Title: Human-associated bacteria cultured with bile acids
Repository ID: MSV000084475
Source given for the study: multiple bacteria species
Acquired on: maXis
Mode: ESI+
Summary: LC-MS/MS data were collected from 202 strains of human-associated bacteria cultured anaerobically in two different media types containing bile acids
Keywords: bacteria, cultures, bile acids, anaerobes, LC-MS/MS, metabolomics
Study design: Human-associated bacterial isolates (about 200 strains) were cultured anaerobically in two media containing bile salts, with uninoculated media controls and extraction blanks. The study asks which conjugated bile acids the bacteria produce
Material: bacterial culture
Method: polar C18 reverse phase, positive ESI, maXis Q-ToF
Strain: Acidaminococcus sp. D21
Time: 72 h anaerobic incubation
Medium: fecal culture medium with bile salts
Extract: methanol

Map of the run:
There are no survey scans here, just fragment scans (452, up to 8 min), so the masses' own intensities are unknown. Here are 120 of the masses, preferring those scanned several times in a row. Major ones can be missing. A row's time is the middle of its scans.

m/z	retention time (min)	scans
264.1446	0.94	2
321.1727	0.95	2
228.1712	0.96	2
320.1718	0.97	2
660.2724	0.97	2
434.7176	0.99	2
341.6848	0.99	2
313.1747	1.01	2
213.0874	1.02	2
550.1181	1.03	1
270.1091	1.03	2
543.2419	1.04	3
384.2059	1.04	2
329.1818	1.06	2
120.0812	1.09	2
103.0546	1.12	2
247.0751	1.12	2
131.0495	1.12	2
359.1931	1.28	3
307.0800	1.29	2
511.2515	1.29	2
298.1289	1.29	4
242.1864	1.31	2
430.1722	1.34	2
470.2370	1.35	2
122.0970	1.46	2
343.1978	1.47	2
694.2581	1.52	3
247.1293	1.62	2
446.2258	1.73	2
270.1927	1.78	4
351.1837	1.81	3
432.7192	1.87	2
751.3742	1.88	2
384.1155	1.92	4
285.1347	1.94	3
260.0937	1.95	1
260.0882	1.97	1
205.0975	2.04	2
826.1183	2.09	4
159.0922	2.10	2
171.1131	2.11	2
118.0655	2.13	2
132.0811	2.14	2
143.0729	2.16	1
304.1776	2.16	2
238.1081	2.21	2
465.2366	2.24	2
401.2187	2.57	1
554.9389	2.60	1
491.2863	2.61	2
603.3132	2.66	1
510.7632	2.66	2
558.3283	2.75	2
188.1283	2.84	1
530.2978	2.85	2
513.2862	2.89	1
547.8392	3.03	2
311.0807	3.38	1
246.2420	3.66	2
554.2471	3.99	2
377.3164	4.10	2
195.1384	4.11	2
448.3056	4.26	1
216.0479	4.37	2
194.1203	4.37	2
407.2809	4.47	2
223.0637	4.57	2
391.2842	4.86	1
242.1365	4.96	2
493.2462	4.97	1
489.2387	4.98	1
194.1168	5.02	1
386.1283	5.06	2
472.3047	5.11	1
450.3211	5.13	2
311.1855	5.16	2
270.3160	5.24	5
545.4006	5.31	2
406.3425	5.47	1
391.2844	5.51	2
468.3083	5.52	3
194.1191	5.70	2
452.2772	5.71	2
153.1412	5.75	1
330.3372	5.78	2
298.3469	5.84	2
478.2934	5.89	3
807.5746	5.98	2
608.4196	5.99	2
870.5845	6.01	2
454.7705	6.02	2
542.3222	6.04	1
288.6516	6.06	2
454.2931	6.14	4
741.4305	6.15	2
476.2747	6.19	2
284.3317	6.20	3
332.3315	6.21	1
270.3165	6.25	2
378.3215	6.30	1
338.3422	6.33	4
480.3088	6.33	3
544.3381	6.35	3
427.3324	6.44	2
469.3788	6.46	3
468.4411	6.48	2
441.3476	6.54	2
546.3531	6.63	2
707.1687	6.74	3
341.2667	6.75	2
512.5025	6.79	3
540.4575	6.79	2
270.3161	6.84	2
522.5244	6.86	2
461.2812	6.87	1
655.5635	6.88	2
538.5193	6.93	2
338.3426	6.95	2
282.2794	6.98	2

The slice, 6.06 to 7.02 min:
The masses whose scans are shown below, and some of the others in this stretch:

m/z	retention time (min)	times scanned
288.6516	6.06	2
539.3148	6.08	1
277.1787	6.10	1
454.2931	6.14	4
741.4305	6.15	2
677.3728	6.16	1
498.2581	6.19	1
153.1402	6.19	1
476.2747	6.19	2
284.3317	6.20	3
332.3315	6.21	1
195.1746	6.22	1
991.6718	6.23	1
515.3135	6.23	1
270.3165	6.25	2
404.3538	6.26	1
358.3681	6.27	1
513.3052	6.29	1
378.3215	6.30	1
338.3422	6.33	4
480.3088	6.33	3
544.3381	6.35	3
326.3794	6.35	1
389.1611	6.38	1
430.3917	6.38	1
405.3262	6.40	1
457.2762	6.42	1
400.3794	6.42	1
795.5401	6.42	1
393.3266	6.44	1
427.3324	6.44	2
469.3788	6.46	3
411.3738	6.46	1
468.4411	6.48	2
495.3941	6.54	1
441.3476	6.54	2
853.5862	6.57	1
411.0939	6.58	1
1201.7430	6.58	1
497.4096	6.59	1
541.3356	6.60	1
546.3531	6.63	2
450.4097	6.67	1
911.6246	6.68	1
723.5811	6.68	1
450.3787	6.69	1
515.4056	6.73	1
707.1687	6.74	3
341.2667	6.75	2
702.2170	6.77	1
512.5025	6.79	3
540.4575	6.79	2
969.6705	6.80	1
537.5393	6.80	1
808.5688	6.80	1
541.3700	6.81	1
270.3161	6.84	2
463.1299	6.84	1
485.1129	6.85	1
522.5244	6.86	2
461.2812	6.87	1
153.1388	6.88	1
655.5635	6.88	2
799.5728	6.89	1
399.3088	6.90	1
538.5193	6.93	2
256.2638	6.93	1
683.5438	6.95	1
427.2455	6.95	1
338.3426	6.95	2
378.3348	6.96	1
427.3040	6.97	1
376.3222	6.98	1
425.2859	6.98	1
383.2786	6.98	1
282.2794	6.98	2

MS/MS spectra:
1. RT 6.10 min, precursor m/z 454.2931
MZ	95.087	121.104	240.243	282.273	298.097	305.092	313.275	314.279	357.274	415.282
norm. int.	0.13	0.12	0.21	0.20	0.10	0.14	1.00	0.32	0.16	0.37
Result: [M+H]+ of LPE 16:0, C21H44NO7P (rule-based lipid annotation).
Peak formulas, by exact mass: 415.282: C19H44O7P+ | 313.275: C19H37O3+

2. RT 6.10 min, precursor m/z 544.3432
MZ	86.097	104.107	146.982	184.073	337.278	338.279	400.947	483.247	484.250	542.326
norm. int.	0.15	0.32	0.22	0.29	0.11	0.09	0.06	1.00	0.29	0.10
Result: Tentative composition C28H51NO7P+. Much of the strong signal is not assigned to this ion.

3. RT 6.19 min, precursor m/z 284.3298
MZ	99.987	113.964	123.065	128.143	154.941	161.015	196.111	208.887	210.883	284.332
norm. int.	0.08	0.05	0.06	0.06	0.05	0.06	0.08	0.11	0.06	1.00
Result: Tentative composition C19H42N+. A better scan would help confirm this.

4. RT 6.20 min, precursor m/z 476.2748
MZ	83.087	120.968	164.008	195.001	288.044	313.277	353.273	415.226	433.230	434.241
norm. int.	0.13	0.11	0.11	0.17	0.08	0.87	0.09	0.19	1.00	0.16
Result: Comes out with scan 1, and the two masses fit one molecule, C21H44NO7P, as [M+H]+ there and [M+Na]+ here. So this ion is probably C21H44NNaO7P+.

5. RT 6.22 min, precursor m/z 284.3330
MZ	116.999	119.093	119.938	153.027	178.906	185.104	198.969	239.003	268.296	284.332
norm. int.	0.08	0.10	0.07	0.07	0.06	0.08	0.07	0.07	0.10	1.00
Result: Tentative composition C19H42N+. A better scan would help confirm this.

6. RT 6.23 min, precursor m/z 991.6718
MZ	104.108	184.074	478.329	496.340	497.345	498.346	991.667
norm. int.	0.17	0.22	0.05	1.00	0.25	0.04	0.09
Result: The ion is C48H101N2O14P2+. Estimated probability 0.98. Likely class: Glycerophospholipids.
Peak formulas, by exact mass: 991.667: precursor | 478.329: C24H49NO6P+ | 184.074: C5H15NO4P+ | 104.108: C5H14NO+

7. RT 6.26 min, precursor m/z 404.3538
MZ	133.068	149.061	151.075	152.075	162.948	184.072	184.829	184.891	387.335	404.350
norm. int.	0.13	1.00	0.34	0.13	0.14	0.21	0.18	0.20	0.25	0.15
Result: Tentative composition C26H46NO2+.

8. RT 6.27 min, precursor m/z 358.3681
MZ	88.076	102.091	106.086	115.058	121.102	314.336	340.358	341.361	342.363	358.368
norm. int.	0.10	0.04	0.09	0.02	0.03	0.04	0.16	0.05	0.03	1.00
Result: The ion is C22H48NO2+. Estimated probability 0.97.
Peak formulas, by exact mass: 358.368: precursor | 340.358: C22H46NO+ | 121.102: C9H13+ | 106.086: C4H12NO2+ | 102.091: C5H12NO+ | 88.076: C4H10NO+
Possible structures for C22H44O2 [M+NH4]+ (probability): behenic-acid, CCCCCCCCCCCCCCCCCCCCCC(=O)O 0.23 | something else 0.77

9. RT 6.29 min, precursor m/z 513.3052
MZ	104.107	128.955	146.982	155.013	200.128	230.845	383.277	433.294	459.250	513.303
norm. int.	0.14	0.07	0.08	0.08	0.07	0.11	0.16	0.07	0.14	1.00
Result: By mass alone: 104.107 C5H14NO+. Commonly read as 104.107 (choline), though other structures fit. No formula scored well. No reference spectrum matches.

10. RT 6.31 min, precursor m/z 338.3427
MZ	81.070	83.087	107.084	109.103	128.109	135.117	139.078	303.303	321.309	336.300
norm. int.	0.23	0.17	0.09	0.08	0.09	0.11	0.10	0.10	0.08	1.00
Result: The ion is C22H44NO+. A better scan would help confirm this. Much of the strong signal is not assigned to this ion.

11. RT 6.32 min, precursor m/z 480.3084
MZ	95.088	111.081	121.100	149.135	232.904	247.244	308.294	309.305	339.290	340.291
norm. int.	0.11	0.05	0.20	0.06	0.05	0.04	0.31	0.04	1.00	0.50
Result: Lipid: LPE 18:1 (C23H46NO7P, [M+H]+).
Peak formulas, by exact mass: 339.290: C21H39O3+ | 308.294: C20H38NO+ | 247.244: C18H31+ | 111.081: C7H11O+

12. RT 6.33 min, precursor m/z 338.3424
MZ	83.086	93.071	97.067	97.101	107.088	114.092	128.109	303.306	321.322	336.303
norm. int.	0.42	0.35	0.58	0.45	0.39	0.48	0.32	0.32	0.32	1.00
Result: The ion is C22H44NO+. Much of the strong signal is not assigned to this ion.

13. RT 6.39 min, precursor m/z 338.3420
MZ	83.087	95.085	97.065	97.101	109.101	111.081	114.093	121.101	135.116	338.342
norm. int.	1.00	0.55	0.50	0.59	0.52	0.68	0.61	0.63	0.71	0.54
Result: The ion is C22H44NO+. Estimated probability 1.00. Likely class: Fatty Acyls.
Peak formulas, by exact mass: 338.342: precursor | 135.116: C10H15+ | 121.101: C9H13+ | 114.093: C6H12NO+ | 111.081: C7H11O+ | 109.101: C8H13+ | 97.101: C7H13+ | 97.065: C6H9O+ | 95.085: C7H11+

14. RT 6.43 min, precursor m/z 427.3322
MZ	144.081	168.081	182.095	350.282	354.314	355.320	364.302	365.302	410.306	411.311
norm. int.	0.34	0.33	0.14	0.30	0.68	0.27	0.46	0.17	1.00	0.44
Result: Likely formula C27H42N2O2 ([M+H]+, ion C27H43N2O2+). Estimated probability 0.90.
Peak formulas, by exact mass: 410.306: C27H40NO2+ | 364.302: C26H38N+ | 354.314: C25H40N+ | 168.081: C12H10N+ | 144.081: C10H10N+
Possible structures for C27H42N2O2 [M+H]+ (probability): CCCCCCCCCCCCCCCC1NC(C(=O)O)Cc2c1[nH]c1ccccc21 (in silico) 0.21 | something else 0.79

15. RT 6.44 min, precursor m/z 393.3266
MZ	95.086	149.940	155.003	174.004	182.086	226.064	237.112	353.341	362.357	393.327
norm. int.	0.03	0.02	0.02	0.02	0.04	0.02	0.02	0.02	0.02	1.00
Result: By mass alone: 95.086 C7H11+. No formula scored well. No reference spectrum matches.

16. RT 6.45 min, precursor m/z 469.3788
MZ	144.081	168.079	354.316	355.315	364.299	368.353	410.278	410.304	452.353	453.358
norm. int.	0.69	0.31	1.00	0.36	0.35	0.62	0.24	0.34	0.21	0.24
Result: Mass differences fit NH3 to 452.353, C3H9N to 410.304. By mass alone: 144.081 C10H10N+. No formula scored well. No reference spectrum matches.

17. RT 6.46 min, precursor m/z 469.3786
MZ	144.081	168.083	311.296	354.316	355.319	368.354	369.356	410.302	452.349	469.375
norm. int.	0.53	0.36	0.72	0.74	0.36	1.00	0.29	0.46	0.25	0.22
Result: Tentative composition C30H49N2O2+.

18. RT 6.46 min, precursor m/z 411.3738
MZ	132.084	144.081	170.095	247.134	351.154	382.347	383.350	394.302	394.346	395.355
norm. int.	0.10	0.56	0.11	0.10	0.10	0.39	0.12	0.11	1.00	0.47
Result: Likely formula C28H46N2 ([M+H]+, ion C28H47N2+). Estimated probability 0.77.
Peak formulas, by exact mass: 395.355: C28H45N+• | 394.346: C28H44N+ | 382.347: C27H44N+ | 144.081: C10H10N+

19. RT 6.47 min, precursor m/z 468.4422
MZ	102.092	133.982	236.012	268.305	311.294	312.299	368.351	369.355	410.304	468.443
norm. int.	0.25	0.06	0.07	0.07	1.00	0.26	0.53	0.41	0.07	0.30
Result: Tentative composition C29H58NO3+. Estimated probability 0.89.
Peak formulas, by exact mass: 468.443: precursor | 368.351: C23H46NO2+ | 311.294: C20H39O2+ | 102.092: C5H12NO+

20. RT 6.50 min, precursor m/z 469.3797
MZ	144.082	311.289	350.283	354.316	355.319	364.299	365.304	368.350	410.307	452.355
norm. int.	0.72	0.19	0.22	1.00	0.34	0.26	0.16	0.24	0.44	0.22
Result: Tentative composition C30H49N2O2+. Estimated probability 0.54.
Peak formulas, by exact mass: 452.355: C30H46NO2+ | 410.307: C27H40NO2+ | 364.299: C26H38N+ | 354.316: C25H40N+ | 350.283: C25H36N+ | 144.082: C10H10N+

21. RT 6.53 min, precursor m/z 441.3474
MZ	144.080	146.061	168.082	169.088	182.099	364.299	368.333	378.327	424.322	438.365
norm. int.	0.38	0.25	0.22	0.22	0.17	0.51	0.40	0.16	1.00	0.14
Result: Tentative composition C28H45N2O2+. Estimated probability 0.87.
Peak formulas, by exact mass: 424.322: C28H42NO2+ | 378.327: C23H42N2O2+• | 368.333: C26H42N+ | 364.299: C26H38N+ | 169.088: C12H11N+• | 168.082: C12H10N+ | 146.061: C9H8NO+ | 144.080: C10H10N+

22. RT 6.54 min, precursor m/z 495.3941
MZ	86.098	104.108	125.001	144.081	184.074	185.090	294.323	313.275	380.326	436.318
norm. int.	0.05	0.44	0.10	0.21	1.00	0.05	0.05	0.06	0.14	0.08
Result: Tentative composition C25H56N2O5P+. Estimated probability 0.53.
Peak formulas, by exact mass: 436.318: C22H47NO5P+ | 184.074: C5H15NO4P+ | 144.081: C10H10N+ | 125.001: C2H6O4P+ | 104.108: C5H14NO+

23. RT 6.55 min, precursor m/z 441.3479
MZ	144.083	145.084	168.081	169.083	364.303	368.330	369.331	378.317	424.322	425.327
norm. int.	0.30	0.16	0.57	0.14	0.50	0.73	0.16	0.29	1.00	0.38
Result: Tentative composition C28H45N2O2+. Estimated probability 0.84.
Peak formulas, by exact mass: 424.322: C28H42NO2+ | 378.317: C27H40N+ | 368.330: C26H42N+ | 168.081: C12H10N+

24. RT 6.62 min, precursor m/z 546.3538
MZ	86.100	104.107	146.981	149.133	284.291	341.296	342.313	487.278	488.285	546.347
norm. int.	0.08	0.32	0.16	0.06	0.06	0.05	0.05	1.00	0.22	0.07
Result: The ion is C26H54NNaO7P+. A better scan would help confirm this.

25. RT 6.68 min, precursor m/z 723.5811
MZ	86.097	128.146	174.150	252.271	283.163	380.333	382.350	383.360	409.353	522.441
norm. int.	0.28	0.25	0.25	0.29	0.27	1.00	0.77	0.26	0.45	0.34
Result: By mass alone: 174.150 C9H20NO2+, 86.097 C5H12N+. No formula scored well. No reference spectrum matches.

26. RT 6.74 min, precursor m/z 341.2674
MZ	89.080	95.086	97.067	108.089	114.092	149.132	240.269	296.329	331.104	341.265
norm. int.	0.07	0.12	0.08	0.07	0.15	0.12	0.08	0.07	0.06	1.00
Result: By mass alone: 114.092 C6H12NO+, 95.086 C7H11+. No formula scored well. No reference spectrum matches.

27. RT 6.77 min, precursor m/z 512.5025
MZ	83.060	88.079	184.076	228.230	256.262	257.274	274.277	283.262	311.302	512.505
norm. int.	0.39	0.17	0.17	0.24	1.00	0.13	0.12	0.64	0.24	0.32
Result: Tentative composition C32H66NO3+.

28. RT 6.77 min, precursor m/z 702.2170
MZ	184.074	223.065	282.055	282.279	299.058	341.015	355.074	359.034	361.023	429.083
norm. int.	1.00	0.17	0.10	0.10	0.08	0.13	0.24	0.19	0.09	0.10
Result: Reads as siloxane background ion. A better scan would help confirm this. Estimated probability 0.86.

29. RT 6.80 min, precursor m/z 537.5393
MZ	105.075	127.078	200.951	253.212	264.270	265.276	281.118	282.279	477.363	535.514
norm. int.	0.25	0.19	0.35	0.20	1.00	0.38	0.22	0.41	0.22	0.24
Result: No formula scored well. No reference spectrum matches.

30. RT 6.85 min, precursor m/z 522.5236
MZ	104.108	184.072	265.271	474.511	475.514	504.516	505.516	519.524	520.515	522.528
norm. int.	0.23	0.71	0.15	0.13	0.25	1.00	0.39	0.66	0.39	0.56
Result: Mass differences fit H2O to 504.516. No formula scored well. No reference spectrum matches.

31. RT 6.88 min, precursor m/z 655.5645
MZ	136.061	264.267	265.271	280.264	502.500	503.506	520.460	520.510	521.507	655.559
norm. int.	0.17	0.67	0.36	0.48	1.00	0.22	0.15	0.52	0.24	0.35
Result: No formula scored well. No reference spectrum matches.

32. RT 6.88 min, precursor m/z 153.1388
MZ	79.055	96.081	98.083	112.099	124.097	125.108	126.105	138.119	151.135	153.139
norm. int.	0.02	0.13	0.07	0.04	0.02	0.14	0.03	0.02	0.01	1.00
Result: The ion is C9H17N2+. Estimated probability 1.00. Likely class: Azepanes.
Peak formulas, by exact mass: 125.108: C7H13N2+ | 96.081: C6H10N+ | 79.055: C6H7+

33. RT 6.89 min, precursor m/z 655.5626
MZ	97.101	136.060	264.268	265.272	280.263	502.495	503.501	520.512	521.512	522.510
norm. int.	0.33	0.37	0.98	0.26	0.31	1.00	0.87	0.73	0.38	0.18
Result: Tentative composition C38H75N2O6+. Estimated probability 0.53.
Peak formulas, by exact mass: 520.512: C34H66NO2+ | 280.263: C18H34NO+ | 264.268: C18H34N+ | 136.060: C4H10NO4+ | 97.101: C7H13+

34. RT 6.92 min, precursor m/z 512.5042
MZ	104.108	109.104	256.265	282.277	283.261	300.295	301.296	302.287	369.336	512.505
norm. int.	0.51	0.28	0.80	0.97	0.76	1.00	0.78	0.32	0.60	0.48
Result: Tentative composition C32H66NO3+. Much of the strong signal is not assigned to this ion.

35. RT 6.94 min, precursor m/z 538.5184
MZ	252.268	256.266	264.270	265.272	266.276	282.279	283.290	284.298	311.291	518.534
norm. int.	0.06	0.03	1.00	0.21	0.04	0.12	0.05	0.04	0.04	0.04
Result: Cer 18:1;O2/16:0, C34H67NO3, [M+H]+; ceramide by its class-specific fragments. Double-bond positions are not determined.
Peak formulas, by exact mass: 282.279: C18H36NO+ | 264.270: C18H34N+ | 252.268: C17H34N+

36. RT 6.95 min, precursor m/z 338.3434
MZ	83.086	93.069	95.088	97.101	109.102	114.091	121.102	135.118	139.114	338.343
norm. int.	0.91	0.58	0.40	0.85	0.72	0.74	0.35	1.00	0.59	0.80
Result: Likely formula C22H43NO ([M+H]+, ion C22H44NO+).

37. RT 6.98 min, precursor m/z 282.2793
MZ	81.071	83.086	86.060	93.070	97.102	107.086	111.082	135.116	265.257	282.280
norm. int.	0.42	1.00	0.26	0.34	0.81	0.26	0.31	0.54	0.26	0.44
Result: The ion is C18H36NO+. Possibly formed in the source. Estimated probability 0.99.
Peak formulas, by exact mass: 282.280: precursor | 111.082: C7H11O+ | 107.086: C8H11+ | 97.102: C7H13+ | 93.070: C7H9+ | 86.060: C4H8NO+ | 83.086: C6H11+

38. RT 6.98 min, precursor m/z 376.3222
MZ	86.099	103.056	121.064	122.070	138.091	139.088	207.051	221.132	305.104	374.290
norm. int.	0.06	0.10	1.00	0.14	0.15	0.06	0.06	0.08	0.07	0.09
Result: Likely formula C24H41NO2 ([M+H]+, ion C24H42NO2+). Estimated probability 0.81.
Peak formulas, by exact mass: 138.091: C8H12NO+ | 121.064: C8H9O+

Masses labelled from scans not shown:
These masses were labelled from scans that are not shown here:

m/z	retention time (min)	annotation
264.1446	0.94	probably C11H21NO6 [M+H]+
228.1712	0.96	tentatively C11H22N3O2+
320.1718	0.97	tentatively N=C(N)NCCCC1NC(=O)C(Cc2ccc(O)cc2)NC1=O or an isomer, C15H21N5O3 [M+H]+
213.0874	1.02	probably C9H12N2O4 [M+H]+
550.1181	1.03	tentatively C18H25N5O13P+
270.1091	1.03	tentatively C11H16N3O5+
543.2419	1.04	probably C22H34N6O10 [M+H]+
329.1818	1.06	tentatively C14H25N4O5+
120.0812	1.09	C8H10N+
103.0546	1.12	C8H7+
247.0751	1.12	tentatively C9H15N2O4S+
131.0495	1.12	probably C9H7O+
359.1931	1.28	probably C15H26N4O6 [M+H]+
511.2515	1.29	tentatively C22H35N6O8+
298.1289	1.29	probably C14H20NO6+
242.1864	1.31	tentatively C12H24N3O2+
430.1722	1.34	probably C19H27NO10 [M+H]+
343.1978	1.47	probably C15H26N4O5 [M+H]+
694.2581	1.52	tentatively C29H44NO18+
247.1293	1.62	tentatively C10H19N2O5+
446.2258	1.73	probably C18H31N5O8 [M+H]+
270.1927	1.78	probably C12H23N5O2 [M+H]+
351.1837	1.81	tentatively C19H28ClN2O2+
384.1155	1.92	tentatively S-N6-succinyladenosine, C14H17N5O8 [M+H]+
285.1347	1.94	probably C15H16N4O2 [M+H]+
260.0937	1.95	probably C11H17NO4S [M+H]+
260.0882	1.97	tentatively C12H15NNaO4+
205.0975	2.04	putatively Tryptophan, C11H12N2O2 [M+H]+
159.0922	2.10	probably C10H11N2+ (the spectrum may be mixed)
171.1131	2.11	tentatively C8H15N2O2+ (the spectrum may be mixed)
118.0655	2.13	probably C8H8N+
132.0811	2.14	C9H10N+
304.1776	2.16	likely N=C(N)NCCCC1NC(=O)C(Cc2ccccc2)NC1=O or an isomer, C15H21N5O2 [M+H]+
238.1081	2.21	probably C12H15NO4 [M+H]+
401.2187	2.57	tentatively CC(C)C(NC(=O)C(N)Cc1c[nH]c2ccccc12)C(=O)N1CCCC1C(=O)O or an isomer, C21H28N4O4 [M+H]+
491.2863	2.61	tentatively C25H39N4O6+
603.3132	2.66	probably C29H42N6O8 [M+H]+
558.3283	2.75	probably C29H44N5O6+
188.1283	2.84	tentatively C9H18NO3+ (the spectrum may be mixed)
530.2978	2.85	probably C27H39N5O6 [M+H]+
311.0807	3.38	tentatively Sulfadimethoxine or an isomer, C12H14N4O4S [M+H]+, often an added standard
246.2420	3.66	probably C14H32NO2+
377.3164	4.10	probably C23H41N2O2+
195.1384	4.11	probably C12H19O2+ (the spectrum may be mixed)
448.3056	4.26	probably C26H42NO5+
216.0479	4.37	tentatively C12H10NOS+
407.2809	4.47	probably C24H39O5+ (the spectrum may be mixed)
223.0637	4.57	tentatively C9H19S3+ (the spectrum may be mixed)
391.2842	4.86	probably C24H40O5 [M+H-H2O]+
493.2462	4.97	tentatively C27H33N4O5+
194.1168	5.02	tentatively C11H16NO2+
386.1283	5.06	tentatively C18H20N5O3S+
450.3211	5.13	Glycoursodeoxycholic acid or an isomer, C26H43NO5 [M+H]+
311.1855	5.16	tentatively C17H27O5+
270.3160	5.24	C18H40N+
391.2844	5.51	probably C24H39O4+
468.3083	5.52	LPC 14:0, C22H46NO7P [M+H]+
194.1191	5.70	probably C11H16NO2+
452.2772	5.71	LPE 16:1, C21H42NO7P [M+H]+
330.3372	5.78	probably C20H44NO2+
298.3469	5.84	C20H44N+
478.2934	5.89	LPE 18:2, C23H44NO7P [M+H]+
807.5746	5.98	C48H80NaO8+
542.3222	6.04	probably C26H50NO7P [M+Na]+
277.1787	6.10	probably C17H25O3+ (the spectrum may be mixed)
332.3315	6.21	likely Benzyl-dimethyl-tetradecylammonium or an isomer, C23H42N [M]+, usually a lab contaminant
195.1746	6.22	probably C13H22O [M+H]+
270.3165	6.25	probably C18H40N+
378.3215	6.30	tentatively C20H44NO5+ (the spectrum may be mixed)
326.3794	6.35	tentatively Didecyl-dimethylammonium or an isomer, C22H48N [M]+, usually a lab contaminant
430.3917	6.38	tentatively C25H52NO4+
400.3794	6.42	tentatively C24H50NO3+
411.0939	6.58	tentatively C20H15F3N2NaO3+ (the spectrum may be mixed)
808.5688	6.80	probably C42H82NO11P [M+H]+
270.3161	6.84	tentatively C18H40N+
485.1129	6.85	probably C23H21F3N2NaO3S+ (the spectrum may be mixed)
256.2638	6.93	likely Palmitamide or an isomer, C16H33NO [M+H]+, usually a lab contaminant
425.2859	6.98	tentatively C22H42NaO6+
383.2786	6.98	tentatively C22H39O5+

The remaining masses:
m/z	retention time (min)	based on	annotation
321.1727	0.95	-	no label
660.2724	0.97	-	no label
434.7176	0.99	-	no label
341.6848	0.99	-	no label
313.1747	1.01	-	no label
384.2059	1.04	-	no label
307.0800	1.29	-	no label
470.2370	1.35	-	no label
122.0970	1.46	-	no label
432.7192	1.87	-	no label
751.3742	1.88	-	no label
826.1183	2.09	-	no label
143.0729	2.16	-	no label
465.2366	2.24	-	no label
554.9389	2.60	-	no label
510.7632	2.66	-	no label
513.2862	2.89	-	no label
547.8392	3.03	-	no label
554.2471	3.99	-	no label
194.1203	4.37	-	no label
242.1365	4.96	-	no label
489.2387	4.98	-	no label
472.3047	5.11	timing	probably [M+Na]+ of the molecule that gives 450.3211 (Glycoursodeoxycholic acid or an isomer)
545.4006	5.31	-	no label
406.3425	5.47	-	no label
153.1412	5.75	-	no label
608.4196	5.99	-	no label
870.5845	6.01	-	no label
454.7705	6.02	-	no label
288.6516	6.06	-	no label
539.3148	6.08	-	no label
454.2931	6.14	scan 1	LPE 16:0, C21H44NO7P [M+H]+
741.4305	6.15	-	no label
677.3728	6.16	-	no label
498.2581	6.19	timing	probably [M+2Na-H]+ of the molecule that gives 454.2931 (LPE 16:0)
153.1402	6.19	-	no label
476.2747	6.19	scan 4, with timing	probably [M+Na]+ of the molecule that gives 454.2931 (LPE 16:0)
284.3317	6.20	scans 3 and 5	tentatively C19H42N+
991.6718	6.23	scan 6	C48H101N2O14P2+
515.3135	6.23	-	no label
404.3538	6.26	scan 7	tentatively C26H46NO2+
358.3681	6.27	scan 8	C22H48NO2+
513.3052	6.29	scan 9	no label
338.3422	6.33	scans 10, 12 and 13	probably C22H44NO+ (the spectrum may be mixed)
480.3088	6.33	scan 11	LPE 18:1, C23H46NO7P [M+H]+
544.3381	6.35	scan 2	tentatively C28H51NO7P+ (the spectrum may be mixed)
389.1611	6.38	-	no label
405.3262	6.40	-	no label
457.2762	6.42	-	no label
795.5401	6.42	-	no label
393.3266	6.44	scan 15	no label
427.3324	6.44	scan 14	probably C27H42N2O2 [M+H]+
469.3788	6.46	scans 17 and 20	tentatively C30H49N2O2+
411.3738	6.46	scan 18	probably C28H46N2 [M+H]+
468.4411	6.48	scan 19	tentatively C29H58NO3+
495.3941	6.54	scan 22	tentatively C25H56N2O5P+
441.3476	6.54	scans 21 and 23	tentatively C28H45N2O2+
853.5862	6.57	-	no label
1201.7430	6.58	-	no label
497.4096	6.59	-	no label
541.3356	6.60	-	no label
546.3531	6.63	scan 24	probably C26H54NNaO7P+
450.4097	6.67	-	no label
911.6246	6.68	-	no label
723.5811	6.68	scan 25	no label
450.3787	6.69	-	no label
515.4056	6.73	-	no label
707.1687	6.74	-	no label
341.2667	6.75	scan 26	no label
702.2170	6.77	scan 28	probably a siloxane background ion
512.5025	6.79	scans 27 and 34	tentatively C32H66NO3+
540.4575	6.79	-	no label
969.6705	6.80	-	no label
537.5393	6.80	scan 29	no label
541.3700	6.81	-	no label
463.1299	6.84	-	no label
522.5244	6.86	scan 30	no label
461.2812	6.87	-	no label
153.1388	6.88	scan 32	C9H17N2+
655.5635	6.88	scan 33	tentatively C38H75N2O6+
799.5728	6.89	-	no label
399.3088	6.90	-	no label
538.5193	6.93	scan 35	Cer 18:1;O2/16:0, C34H67NO3 [M+H]+
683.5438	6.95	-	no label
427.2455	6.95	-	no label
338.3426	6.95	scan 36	probably C22H43NO [M+H]+
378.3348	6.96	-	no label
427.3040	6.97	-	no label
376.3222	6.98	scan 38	probably C24H41NO2 [M+H]+
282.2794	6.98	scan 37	C18H36NO+

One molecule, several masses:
- At 5.13 min, 2 masses probably come from one molecule, Glycoursodeoxycholic acid or an isomer (C26H43NO5): 450.3211 [M+H]+ and 472.3047 [M+Na]+.
- At 6.14 min, 3 masses probably come from one molecule, LPE 16:0 (C21H44NO7P): 454.2931 [M+H]+, 476.2747 [M+Na]+ and 498.2581 [M+2Na-H]+.